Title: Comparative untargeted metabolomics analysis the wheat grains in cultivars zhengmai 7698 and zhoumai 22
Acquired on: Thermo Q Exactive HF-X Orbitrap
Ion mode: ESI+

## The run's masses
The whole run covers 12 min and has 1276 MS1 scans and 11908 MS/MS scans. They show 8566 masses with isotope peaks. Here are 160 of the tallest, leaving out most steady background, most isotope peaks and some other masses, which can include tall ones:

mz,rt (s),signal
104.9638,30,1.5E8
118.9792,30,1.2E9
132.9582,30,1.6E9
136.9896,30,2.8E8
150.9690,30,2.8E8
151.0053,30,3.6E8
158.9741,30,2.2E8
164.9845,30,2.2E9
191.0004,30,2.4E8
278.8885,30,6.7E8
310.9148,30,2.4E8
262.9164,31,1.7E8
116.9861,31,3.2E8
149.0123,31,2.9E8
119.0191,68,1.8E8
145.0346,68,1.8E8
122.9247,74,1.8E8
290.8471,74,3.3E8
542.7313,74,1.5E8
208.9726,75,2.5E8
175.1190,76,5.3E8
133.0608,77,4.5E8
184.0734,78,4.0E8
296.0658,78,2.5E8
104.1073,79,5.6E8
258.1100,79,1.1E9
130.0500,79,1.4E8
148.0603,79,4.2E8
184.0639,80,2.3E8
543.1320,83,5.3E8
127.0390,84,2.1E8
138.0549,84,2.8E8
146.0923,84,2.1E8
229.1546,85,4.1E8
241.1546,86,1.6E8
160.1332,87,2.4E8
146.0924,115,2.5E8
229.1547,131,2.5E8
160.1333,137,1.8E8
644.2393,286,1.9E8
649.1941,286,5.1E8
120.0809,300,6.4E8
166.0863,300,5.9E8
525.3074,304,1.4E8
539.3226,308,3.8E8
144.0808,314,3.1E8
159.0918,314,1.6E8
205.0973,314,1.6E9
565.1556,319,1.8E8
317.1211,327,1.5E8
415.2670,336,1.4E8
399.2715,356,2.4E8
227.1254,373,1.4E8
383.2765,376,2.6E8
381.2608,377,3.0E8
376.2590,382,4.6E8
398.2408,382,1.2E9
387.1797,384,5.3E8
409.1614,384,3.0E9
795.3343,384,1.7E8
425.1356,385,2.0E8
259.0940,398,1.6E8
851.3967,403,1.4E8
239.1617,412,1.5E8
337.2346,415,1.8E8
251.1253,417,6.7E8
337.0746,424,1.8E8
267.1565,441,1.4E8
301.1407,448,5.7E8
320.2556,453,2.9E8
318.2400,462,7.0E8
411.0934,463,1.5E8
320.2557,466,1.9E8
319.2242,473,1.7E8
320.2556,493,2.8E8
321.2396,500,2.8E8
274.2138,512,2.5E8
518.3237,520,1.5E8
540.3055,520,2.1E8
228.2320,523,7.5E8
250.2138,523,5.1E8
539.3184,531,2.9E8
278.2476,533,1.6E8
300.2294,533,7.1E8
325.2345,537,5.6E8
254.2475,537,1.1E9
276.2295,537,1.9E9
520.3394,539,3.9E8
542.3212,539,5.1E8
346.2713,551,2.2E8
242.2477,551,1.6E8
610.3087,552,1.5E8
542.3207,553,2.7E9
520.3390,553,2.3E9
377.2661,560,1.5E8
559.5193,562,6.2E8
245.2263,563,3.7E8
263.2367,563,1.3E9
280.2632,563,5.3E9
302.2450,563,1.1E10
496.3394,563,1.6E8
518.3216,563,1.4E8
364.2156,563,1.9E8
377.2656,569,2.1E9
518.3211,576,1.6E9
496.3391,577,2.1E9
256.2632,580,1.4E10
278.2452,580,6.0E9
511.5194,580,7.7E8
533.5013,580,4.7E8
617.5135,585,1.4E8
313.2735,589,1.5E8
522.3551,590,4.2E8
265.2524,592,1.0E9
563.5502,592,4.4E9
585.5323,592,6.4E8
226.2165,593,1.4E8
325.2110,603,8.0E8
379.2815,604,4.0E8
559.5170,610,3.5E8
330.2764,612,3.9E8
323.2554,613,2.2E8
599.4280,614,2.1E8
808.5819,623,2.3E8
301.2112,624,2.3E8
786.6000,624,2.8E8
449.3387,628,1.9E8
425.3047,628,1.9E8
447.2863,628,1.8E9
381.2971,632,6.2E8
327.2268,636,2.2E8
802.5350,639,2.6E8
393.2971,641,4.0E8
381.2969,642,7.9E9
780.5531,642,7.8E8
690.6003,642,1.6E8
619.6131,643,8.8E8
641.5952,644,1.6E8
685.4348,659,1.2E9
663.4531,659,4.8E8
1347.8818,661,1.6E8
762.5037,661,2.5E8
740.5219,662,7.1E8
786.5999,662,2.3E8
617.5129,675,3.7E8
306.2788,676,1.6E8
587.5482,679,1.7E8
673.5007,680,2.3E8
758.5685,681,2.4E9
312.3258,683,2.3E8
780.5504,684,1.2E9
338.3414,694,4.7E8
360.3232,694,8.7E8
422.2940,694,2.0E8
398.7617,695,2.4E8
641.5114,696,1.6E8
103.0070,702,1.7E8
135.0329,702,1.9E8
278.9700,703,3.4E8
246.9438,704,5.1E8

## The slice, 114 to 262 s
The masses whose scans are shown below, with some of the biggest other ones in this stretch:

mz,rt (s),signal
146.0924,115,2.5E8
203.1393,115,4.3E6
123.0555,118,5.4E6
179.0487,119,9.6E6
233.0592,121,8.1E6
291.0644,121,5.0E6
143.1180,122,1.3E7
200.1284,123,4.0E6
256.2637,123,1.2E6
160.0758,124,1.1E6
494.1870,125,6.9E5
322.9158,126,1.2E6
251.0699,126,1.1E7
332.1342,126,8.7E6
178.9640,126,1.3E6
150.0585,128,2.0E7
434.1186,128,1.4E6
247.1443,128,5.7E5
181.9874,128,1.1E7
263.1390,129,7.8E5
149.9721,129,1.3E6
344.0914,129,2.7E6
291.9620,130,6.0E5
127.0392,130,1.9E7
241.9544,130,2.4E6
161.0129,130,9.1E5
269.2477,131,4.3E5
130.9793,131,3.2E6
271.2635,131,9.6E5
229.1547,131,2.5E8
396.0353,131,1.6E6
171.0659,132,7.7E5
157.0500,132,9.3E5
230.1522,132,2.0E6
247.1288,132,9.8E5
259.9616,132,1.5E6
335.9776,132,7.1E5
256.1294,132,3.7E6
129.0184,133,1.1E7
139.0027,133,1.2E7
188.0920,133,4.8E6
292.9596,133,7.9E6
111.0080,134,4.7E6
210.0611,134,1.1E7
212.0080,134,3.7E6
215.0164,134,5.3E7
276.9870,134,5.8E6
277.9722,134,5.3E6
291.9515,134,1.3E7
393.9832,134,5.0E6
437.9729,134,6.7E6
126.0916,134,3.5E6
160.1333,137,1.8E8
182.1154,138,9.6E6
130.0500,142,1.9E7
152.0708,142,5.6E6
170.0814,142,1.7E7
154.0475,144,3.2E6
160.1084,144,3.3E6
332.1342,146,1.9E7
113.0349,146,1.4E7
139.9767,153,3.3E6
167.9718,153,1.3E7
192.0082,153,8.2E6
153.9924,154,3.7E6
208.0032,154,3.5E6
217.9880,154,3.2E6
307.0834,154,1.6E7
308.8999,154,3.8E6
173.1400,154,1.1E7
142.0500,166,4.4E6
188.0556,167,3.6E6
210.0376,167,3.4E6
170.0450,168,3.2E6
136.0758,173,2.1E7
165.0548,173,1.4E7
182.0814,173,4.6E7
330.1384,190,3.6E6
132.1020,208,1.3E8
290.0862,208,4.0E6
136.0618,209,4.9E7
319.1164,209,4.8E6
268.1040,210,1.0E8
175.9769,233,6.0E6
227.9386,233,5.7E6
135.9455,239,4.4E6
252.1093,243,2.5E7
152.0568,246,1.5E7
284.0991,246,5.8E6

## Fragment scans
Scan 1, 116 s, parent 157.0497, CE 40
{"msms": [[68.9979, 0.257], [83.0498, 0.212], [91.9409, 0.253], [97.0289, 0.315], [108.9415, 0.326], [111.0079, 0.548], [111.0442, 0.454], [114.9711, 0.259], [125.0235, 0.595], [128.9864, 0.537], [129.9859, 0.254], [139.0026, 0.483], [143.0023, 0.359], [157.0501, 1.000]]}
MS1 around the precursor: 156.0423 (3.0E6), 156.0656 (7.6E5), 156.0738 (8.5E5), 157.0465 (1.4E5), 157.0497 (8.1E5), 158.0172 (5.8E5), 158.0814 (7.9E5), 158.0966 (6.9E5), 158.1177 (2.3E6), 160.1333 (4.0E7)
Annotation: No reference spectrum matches. Formula: undetermined. Mass differences fit CH4O to 125.0235, CH2O2 to 111.0442, C2H6O to 111.0079, C2H4O2 to 97.0289. Fragments with one fitting formula: 125.0235 C6H5O3+, 111.0442 C6H7O2+, 111.0079 C5H3O3+, 97.0289 C5H5O2+, 83.0498 C5H7O+. The spectrum may be mixed.

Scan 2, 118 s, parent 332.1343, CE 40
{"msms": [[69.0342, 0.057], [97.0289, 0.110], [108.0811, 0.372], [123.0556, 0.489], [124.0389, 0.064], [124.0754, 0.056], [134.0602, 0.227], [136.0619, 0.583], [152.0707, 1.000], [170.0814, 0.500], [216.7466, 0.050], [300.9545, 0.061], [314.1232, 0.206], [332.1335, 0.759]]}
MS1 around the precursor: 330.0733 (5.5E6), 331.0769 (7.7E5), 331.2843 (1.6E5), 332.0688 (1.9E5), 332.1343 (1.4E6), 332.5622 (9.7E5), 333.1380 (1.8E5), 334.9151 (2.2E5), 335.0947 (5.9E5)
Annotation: Ion formula probably C14H22NO8+. (p = 0.68).
Annotated peaks:
332.1335 C14H22NO8+ precursor
314.1232 C14H20NO7+ (H2O lost)
170.0814 C8H12NO3+
152.0707 C8H10NO2+
134.0602 C8H8NO+
124.0754 C7H10NO+
124.0389 C6H6NO2+
108.0811 C7H10N+
97.0289 C5H5O2+
69.0342 C4H5O+

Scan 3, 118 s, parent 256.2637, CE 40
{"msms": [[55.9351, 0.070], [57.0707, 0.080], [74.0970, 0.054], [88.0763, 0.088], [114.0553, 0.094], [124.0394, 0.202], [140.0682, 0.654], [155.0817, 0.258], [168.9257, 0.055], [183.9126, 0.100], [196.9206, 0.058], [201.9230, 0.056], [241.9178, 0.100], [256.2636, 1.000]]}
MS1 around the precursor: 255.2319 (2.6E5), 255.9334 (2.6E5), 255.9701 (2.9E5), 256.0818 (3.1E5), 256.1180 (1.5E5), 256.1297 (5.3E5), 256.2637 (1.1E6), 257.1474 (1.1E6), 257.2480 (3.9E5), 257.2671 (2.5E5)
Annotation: Ion formula probably C16H34NO+. The call may need more than this one scan. The spectrum may be mixed.

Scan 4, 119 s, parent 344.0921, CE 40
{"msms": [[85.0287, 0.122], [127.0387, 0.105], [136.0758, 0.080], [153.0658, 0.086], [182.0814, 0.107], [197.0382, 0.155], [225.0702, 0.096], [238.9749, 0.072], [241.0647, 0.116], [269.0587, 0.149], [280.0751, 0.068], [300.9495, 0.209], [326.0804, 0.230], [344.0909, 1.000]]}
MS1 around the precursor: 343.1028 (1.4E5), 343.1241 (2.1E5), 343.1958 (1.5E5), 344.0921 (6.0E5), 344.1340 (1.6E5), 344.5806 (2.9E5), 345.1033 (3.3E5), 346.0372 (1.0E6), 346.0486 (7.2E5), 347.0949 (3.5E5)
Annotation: Ion formula probably C13H18N3O6S+. A better scan would help confirm this. (p = 0.68).
Annotated peaks:
344.0909 C13H18N3O6S+ precursor
326.0804 C13H16N3O5S+ (H2O lost)
280.0751 C12H14N3O3S+ (CH2O2 + H2O lost)
269.0587 C11H13N2O4S+ (C2H5NO2 lost)
241.0647 C10H13N2O3S+
225.0702 C10H13N2O2S+
197.0382 C8H9N2O2S+
182.0814 C9H12NO3+
153.0658 C7H9N2O2+
136.0758 C8H10NO+
127.0387 C6H7O3+
85.0287 C4H5O2+

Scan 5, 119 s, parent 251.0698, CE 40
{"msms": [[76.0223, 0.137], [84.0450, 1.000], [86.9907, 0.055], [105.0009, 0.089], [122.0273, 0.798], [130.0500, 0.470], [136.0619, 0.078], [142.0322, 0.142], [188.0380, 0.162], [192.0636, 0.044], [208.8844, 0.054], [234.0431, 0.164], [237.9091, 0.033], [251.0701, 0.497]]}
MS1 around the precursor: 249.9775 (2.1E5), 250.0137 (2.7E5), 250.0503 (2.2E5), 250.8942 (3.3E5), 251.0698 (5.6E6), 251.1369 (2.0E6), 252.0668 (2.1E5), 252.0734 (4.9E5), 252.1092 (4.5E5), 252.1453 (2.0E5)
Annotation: Putatively gamma-Glutamylcysteine (C8H14N2O5S, [M+H]+): C(=O)(CCC(N)C(=O)O)NC(CS)C(=O)O. Class: Organic acids and derivatives > Carboxylic acids and derivatives.
Annotated peaks:
251.0701 C8H15N2O5S+ precursor
234.0431 C8H12NO5S+ (NH3 lost)
188.0380 C7H10NO3S+ (CH5NO2 lost)
142.0322 C6H8NOS+
130.0500 C5H8NO3+
122.0273 C3H8NO2S+
105.0009 C3H5O2S+
86.9907 C3H3OS+
84.0450 C4H6NO+
76.0223 C2H6NS+

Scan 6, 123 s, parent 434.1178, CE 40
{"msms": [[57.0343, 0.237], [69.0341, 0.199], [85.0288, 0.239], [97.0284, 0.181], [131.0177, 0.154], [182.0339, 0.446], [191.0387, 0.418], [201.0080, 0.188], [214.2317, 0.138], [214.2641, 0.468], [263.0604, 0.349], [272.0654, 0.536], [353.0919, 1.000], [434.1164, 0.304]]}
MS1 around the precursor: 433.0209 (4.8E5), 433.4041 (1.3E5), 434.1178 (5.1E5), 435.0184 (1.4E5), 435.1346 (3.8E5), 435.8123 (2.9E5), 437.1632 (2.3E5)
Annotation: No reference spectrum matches. Formula: undetermined. Mass differences fit C6H10O5 to 272.0654. Fragments with one fitting formula: 85.0288 C4H5O2+, 69.0341 C4H5O+, 57.0343 C3H5O+.

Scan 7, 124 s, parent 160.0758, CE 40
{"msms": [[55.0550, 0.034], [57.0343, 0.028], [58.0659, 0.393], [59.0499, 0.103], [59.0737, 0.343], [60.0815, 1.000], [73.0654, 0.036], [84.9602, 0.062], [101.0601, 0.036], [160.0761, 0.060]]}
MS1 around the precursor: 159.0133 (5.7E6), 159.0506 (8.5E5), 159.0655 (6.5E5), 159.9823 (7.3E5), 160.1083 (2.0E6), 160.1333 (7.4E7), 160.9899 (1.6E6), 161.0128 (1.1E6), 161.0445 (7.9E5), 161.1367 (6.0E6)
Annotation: Ion formula probably C10H10NO+. Possibly formed in the source. The spectrum may be mixed.

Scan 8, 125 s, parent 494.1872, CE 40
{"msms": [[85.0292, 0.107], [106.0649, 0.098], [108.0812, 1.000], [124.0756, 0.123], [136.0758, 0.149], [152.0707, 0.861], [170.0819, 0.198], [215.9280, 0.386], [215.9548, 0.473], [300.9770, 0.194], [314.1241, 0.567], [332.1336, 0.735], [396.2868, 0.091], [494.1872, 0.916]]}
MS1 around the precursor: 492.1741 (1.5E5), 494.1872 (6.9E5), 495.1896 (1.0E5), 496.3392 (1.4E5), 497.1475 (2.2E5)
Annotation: Composition C20H32NO13+; not identified further. (p = 1.00). Likely class: Pyridines and derivatives.
Annotated peaks:
494.1872 C20H32NO13+ precursor
332.1336 C14H22NO8+
314.1241 C14H20NO7+
170.0819 C8H12NO3+
152.0707 C8H10NO2+
136.0758 C8H10NO+
124.0756 C7H10NO+
108.0812 C7H10N+
106.0649 C7H8N+
85.0292 C4H5O2+

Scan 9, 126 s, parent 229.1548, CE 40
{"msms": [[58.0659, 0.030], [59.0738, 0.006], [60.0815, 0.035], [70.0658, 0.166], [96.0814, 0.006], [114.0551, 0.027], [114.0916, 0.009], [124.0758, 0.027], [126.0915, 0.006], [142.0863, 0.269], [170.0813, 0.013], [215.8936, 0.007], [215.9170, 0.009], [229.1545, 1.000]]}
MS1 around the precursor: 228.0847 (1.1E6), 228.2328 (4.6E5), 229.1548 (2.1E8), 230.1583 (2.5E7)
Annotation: Composition C11H21N2O3+; not identified further. (p = 0.99). Likely class: Carboxylic acids and derivatives.
Annotated peaks:
229.1545 C11H21N2O3+ precursor
170.0813 C8H12NO3+ (C3H9N lost)
142.0863 C7H12NO2+ (C4H9NO lost)
124.0758 C7H10NO+
114.0551 C5H8NO2+
70.0658 C4H8N+
60.0815 C3H10N+
58.0659 C3H8N+

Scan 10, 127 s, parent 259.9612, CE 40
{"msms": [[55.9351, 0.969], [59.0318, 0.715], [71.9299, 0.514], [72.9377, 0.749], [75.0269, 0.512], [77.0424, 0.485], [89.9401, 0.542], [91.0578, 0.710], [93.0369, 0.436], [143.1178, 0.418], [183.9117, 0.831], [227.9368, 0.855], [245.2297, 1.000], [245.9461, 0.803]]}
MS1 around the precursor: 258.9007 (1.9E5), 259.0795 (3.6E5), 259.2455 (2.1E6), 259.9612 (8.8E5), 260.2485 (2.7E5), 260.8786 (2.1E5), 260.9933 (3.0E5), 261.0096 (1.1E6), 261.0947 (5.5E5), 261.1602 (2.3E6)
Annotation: Reads as iron adduct ion (FeC4H11NO6Cl+). (p = 0.89) The spectrum may be mixed.

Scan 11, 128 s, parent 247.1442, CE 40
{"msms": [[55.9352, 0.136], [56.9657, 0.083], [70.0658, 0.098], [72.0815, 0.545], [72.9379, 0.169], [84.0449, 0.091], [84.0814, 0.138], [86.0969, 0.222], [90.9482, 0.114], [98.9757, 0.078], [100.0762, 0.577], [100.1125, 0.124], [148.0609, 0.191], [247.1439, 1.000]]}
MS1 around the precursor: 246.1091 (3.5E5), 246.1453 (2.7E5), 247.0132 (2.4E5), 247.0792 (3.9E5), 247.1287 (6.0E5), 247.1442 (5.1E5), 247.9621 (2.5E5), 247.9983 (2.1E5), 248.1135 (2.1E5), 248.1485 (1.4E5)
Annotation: Ion formula probably C14H19N2O2+. Possibly formed in the source. (p = 0.64) The spectrum may be mixed.
Annotated peaks:
247.1439 C14H19N2O2+ precursor
100.1125 C6H14N+
100.0762 C5H10NO+
86.0969 C5H12N+
84.0814 C5H10N+
84.0449 C4H6NO+
72.0815 C4H10N+
70.0658 C4H8N+

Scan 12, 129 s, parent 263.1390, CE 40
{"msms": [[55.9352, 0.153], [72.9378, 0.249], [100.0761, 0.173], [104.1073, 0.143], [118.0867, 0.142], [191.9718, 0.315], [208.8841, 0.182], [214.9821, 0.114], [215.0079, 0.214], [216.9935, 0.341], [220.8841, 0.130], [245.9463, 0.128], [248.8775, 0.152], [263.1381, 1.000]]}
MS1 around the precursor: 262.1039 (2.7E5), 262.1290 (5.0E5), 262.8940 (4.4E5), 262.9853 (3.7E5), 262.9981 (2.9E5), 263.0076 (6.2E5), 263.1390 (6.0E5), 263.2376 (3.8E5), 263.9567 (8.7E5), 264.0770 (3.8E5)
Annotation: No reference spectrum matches. Formula: undetermined. Fragments with one fitting formula: 118.0867 C5H12NO2+, 104.1073 C5H14NO+, 100.0761 C5H10NO+. Commonly read as 104.1073 (choline), though other structures fit. The spectrum may be mixed.

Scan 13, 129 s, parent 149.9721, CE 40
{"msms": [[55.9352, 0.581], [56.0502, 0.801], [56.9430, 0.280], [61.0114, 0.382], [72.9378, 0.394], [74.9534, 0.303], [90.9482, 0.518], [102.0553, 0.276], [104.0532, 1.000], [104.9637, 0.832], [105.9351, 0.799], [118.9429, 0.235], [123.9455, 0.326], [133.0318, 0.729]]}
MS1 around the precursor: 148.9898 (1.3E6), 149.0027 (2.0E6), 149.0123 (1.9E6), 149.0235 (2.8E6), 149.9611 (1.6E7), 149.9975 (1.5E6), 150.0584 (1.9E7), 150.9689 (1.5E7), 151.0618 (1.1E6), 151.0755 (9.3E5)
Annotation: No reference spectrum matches. Formula: undetermined. The spectrum may be mixed.

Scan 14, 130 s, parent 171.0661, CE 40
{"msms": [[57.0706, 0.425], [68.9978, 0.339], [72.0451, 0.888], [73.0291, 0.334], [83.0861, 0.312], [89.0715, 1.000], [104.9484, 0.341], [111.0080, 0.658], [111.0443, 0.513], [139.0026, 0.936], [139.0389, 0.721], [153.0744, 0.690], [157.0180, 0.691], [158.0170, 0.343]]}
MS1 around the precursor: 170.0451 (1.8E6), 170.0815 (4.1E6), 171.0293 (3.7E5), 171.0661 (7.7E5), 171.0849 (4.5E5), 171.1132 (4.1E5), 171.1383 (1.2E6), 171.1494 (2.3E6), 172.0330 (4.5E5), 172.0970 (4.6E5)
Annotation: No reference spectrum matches. Formula: undetermined. Mass differences fit C2H4O2 to 111.0443. Fragments with one fitting formula: 111.0443 C6H7O2+, 111.0080 C5H3O3+, 89.0715 C3H9N2O+, 83.0861 C6H11+, 73.0291 C3H5O2+, 57.0706 C4H9+. The spectrum may be mixed.

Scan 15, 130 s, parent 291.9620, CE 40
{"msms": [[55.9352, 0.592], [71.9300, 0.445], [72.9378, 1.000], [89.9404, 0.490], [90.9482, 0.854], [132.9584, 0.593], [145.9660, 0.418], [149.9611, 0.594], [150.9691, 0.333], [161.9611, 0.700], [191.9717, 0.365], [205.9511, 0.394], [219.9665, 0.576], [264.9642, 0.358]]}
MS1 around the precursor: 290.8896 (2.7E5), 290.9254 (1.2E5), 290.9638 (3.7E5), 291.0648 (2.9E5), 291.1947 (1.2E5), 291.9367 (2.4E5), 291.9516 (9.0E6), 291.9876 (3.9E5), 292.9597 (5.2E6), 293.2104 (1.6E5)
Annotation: Likely inorganic or metal-containing ion. (p = 0.80) The spectrum may be mixed.

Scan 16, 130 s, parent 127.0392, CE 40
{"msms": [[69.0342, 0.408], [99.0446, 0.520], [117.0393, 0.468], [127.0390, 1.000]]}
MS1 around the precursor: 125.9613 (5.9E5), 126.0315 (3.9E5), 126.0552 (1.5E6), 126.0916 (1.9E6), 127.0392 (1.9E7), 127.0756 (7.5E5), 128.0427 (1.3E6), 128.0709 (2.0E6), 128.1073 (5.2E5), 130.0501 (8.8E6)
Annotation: Composition C6H7O3+; not identified further. (p = 1.00).
Annotated peaks:
127.0390 C6H7O3+ precursor
99.0446 C5H7O2+ (CO lost)
69.0342 C4H5O+ (C2H2O2 lost)

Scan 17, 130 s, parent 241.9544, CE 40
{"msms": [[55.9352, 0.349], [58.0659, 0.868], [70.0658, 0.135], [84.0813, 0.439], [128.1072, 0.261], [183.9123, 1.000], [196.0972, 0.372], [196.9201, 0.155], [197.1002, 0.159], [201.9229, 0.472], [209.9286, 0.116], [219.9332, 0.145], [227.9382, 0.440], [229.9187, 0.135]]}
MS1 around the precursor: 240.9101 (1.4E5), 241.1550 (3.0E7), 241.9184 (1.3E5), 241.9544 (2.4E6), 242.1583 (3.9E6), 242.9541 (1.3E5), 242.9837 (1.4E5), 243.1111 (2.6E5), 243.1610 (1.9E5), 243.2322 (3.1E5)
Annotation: Reads as iron adduct ion (FeC4H10O6S+). (p = 0.90) The spectrum may be mixed.

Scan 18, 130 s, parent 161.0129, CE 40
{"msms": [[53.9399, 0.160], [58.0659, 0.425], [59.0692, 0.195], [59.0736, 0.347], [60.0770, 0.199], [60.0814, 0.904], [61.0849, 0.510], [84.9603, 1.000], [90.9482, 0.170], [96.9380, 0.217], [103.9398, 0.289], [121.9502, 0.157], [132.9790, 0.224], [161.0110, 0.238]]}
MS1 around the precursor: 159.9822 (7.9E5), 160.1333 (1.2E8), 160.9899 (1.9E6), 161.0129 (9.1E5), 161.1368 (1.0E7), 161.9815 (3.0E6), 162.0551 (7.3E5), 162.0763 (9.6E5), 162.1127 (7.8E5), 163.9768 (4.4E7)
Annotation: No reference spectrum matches. Formula: undetermined. The spectrum may be mixed.

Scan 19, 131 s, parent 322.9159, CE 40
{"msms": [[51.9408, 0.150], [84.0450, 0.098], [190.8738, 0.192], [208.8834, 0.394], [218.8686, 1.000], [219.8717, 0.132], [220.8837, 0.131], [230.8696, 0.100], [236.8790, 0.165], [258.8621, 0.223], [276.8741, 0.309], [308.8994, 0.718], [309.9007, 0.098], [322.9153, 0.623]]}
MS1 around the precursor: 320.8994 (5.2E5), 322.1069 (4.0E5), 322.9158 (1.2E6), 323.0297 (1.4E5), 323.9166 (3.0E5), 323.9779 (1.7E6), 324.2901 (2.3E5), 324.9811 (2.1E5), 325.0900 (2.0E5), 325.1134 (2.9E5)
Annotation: Likely inorganic or metal-containing ion. (p = 0.80)

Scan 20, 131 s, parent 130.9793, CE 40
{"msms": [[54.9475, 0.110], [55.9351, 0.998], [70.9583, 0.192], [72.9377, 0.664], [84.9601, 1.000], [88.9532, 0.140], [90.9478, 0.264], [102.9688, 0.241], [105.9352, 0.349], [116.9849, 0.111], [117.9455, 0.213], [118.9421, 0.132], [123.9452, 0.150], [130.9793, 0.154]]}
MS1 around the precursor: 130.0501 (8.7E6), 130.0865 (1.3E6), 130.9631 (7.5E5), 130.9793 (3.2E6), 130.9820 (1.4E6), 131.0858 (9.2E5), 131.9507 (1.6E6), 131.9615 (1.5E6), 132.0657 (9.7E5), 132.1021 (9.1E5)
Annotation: Likely inorganic or metal-containing ion. (p = 0.80) The spectrum may be mixed.

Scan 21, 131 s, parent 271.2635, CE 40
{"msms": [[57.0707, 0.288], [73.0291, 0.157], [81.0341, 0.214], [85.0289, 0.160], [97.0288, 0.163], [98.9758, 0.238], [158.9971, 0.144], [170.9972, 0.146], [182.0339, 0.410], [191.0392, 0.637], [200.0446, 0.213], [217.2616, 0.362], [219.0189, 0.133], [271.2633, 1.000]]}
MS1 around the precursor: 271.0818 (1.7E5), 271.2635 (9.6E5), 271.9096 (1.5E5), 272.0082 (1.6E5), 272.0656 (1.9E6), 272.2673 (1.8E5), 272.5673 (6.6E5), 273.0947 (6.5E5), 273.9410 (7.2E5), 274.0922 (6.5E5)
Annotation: C17H35O2+; most likely C17H34O2 as [M+H]+. No structure assigned. Much of the strong signal is not assigned to this ion.

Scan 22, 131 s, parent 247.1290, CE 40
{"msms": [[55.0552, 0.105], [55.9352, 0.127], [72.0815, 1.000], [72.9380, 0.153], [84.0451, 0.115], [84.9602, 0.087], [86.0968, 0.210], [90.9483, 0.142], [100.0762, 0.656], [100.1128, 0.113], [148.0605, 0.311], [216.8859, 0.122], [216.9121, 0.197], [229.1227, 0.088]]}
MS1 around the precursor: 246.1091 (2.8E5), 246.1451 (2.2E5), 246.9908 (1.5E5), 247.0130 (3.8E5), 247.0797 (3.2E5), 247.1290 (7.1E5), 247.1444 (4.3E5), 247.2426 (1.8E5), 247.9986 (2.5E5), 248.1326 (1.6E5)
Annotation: Composition C10H19N2O5+; not identified further. (p = 0.92). Likely class: Carboxylic acids and derivatives.
Possible structures for C10H18N2O5 [M+H]+ (probability):
Val-Glu, CC(C)C(N)C(=O)NC(CCC(=O)O)C(=O)O 14%
gamma-glutamylvaline, CC(C)C(NC(=O)CCC(N)C(=O)O)C(=O)O 6%
something else 80%
Annotated peaks:
148.0605 C5H10NO4+ (C5H9NO lost)
100.1128 C6H14N+
100.0762 C5H10NO+
86.0968 C5H12N+
84.0451 C4H6NO+
72.0815 C4H10N+
55.0552 C4H7+

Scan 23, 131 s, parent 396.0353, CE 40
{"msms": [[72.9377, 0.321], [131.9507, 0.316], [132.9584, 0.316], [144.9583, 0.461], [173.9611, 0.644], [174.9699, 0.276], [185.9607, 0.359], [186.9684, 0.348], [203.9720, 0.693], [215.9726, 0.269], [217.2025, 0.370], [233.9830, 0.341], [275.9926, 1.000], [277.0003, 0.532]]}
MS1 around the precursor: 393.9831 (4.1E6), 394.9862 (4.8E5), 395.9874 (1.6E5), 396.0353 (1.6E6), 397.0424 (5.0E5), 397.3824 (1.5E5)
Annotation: Likely inorganic or metal-containing ion. (p = 0.80)

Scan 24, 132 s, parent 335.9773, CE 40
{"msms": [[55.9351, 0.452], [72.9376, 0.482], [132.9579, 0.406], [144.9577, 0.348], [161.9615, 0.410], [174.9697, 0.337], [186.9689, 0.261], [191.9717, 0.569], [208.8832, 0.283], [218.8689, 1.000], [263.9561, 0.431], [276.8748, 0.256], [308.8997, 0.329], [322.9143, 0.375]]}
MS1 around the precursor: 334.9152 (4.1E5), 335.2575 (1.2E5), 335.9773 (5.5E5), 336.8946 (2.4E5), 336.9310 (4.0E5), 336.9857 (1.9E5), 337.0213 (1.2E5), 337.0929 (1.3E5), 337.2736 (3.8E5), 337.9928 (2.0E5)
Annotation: Likely inorganic or metal-containing ion. (p = 0.80)

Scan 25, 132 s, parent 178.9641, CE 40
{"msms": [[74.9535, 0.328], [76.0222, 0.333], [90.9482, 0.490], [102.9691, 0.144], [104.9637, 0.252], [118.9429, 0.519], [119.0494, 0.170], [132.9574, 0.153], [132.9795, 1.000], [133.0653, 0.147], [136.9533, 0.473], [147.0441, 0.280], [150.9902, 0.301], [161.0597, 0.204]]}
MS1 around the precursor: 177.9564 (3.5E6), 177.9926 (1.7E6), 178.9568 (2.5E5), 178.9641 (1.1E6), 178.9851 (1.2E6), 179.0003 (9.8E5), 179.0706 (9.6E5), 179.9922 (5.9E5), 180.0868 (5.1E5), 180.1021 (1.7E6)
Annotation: Likely inorganic or metal-containing ion. (p = 0.80) The spectrum may be mixed.

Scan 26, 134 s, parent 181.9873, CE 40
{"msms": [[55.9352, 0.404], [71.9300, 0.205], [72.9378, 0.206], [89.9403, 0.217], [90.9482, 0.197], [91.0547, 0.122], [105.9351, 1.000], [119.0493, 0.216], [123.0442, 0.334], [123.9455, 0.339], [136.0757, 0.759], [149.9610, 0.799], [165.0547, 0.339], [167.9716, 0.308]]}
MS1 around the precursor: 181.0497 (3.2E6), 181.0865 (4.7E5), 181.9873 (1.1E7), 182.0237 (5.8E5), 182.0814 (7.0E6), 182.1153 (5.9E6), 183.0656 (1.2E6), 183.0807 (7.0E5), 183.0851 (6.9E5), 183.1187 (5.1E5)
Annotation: Likely inorganic or metal-containing ion. (p = 0.80) The spectrum may be mixed.

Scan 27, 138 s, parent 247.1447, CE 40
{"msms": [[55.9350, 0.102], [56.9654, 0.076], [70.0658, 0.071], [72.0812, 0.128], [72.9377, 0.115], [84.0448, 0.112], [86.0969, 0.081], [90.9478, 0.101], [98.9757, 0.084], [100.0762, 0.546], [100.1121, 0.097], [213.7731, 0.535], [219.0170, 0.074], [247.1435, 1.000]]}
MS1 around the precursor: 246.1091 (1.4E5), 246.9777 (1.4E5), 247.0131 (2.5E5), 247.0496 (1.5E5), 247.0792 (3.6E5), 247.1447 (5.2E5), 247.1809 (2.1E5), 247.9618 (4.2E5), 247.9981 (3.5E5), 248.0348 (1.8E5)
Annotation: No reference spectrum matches. Formula: undetermined. Fragments with one fitting formula: 100.1121 C6H14N+, 100.0762 C5H10NO+, 86.0969 C5H12N+, 84.0448 C4H6NO+, 72.0812 C4H10N+, 70.0658 C4H8N+. Commonly read as 84.0448 (glutamate or glutamine fragment), though other structures fit. The spectrum may be mixed.

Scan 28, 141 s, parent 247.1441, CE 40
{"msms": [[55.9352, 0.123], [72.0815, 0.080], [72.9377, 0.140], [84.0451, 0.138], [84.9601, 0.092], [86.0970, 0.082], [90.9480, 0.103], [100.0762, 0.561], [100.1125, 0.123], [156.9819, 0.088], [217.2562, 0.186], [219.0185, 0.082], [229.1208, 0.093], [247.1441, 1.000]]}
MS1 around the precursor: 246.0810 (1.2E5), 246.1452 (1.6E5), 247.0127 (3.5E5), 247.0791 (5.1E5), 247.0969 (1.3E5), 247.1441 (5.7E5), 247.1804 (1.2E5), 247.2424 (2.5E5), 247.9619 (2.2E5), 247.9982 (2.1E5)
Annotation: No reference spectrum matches. Formula: undetermined. Fragments with one fitting formula: 100.1125 C6H14N+, 100.0762 C5H10NO+, 86.0970 C5H12N+, 84.0451 C4H6NO+, 72.0815 C4H10N+. Commonly read as 84.0451 (glutamate or glutamine fragment), though other structures fit. The spectrum may be mixed.

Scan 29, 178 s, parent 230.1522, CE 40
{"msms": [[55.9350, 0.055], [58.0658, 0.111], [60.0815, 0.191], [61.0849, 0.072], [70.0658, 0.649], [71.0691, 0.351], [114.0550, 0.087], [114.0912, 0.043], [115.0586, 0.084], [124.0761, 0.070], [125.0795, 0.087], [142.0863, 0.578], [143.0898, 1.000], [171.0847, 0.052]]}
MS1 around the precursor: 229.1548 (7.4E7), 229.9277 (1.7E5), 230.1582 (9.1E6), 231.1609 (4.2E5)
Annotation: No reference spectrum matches. Formula: undetermined. Fragments with one fitting formula: 124.0761 C7H10NO+, 70.0658 C4H8N+, 60.0815 C3H10N+, 58.0658 C3H8N+. Commonly read as 70.0658 (proline immonium), though other structures fit. The spectrum may be mixed.

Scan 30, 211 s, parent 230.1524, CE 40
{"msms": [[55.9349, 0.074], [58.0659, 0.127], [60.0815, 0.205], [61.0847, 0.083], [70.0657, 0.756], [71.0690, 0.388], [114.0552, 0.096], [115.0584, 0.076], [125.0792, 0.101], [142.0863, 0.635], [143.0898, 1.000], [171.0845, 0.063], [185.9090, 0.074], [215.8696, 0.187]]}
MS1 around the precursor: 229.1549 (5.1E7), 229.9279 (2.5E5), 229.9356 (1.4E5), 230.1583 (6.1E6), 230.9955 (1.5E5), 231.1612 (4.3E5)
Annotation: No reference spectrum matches. Formula: undetermined. Fragments with one fitting formula: 70.0657 C4H8N+, 60.0815 C3H10N+, 58.0659 C3H8N+. Commonly read as 70.0657 (proline immonium), though other structures fit. The spectrum may be mixed.

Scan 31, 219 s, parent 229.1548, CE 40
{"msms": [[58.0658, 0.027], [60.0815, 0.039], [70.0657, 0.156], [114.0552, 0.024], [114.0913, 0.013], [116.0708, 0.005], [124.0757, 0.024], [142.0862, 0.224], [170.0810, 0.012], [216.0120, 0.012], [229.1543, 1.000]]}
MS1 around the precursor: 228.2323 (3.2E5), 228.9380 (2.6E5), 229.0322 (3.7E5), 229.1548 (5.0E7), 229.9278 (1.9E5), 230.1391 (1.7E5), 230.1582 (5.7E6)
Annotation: Likely Tmap, CC(C(=O)N1CCCC1C(=O)[O-])[N+](C)(C)C (C11H21N2O3, [M]+). (p = 0.71). Likely class: Carboxylic acids and derivatives.
Possible structures for C11H20N2O3 [M]+ (probability):
Tmap, CC(C(=O)N1CCCC1C(=O)[O-])[N+](C)(C)C 71%
something else 29%
Annotated peaks:
229.1543 C11H21N2O3+ precursor
170.0810 C8H12NO3+ (C3H9N lost)
142.0862 C7H12NO2+ (C4H9NO lost)
124.0757 C7H10NO+
114.0913 C6H12NO+
114.0552 C5H8NO2+
70.0657 C4H8N+ pyrrolinium (proline/pyrrolidine immonium)
60.0815 C3H10N+ protonated trimethylamine
58.0658 C3H8N+

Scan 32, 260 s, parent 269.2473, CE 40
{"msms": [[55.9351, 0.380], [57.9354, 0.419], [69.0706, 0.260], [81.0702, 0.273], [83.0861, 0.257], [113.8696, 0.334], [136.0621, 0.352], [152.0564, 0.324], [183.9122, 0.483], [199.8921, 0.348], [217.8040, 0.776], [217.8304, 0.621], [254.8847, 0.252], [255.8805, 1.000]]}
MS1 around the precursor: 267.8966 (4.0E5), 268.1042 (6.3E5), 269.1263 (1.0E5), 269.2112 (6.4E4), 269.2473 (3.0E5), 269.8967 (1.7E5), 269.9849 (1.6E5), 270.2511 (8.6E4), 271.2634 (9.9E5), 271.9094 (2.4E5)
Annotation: Ion formula probably C17H33O2+. Much of the strong signal is not assigned to this ion. The spectrum may be mixed.

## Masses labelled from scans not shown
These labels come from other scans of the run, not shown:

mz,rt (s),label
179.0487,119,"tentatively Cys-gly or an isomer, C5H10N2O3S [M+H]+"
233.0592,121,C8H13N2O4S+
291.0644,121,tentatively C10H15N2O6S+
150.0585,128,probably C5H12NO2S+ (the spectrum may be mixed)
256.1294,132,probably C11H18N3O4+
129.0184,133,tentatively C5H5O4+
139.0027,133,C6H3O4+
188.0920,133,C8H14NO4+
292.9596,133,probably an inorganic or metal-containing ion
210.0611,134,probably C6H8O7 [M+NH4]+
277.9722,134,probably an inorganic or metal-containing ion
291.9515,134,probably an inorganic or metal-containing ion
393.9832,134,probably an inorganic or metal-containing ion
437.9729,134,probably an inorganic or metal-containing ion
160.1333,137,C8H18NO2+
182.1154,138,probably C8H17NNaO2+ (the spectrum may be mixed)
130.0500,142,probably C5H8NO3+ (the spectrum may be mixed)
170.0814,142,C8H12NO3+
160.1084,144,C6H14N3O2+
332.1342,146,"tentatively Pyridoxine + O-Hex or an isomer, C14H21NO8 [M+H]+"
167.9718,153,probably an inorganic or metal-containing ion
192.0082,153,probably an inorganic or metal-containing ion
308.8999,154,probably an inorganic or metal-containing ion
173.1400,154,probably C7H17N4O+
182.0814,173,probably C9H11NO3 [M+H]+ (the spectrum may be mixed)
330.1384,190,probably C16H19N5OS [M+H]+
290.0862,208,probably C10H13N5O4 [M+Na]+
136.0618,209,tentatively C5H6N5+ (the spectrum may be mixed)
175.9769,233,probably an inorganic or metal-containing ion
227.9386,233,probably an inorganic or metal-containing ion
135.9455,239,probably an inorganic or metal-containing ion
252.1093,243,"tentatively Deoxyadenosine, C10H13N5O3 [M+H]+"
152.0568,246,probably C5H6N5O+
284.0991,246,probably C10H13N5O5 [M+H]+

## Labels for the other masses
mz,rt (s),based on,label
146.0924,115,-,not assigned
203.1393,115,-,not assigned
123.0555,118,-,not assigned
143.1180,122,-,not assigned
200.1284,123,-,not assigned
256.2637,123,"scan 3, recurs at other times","tentatively C16H34NO+ (the spectrum may be mixed) (perhaps background, or a peak's tail)"
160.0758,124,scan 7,tentatively C10H10NO+ (the spectrum may be mixed)
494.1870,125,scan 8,C20H32NO13+
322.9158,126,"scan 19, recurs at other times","probably an inorganic or metal-containing ion (perhaps background, or a peak's tail)"
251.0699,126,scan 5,"putatively gamma-Glutamylcysteine, C8H14N2O5S [M+H]+"
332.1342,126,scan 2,tentatively C14H22NO8+
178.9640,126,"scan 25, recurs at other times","probably an inorganic or metal-containing ion (perhaps background, or a peak's tail)"
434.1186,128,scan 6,not assigned
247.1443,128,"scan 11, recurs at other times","tentatively C14H19N2O2+ (the spectrum may be mixed) (perhaps background, or a peak's tail)"
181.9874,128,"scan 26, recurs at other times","probably an inorganic or metal-containing ion (perhaps background, or a peak's tail)"
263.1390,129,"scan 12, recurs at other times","not assigned (perhaps background, or a peak's tail)"
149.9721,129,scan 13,not assigned
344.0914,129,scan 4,tentatively C13H18N3O6S+
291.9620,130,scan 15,probably an inorganic or metal-containing ion
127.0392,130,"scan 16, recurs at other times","C6H7O3+ (perhaps background, or a peak's tail)"
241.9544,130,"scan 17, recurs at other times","probably an iron adduct ion (perhaps background, or a peak's tail)"
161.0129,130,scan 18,not assigned
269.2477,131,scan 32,tentatively C17H33O2+ (the spectrum may be mixed)
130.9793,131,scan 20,probably an inorganic or metal-containing ion
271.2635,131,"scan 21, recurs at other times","probably C17H34O2 [M+H]+ (the spectrum may be mixed) (perhaps background, or a peak's tail)"
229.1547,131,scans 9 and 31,"likely Tmap, C11H21N2O3 [M]+"
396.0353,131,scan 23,probably an inorganic or metal-containing ion
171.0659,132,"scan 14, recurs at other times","not assigned (perhaps background, or a peak's tail)"
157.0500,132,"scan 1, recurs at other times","not assigned (perhaps background, or a peak's tail)"
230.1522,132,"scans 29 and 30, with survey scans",probably an isotope peak of 229.1547
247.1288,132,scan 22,C10H19N2O5+
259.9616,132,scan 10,probably an iron adduct ion
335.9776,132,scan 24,probably an inorganic or metal-containing ion
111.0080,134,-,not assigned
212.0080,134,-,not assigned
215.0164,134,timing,probably [M+Na]+ of the molecule that gives 210.0611 (C6H8O7)
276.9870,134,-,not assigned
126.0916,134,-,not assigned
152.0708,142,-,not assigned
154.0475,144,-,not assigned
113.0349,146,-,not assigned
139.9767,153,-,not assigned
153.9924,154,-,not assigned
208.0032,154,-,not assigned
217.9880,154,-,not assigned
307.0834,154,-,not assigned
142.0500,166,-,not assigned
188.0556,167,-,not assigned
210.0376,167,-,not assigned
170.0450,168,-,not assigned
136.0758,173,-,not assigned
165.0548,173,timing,probably [M+H-NH3]+ of the molecule that gives 182.0814 (C9H11NO3)
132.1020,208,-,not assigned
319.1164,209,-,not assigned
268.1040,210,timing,probably [M+H]+ of the molecule that gives 290.0862 (C10H13N5O4)

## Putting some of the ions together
- At 134 s, 2 masses probably come from one molecule, C6H8O7: 210.0611 [M+NH4]+ and 215.0164 [M+Na]+.
- At 173 s, 2 masses probably come from one molecule, C9H11NO3: 182.0814 [M+H]+ and 165.0548 [M+H-NH3]+.
- At 208 s, 2 masses probably come from one molecule, C10H13N5O4: 290.0862 [M+Na]+ and 268.1040 [M+H]+.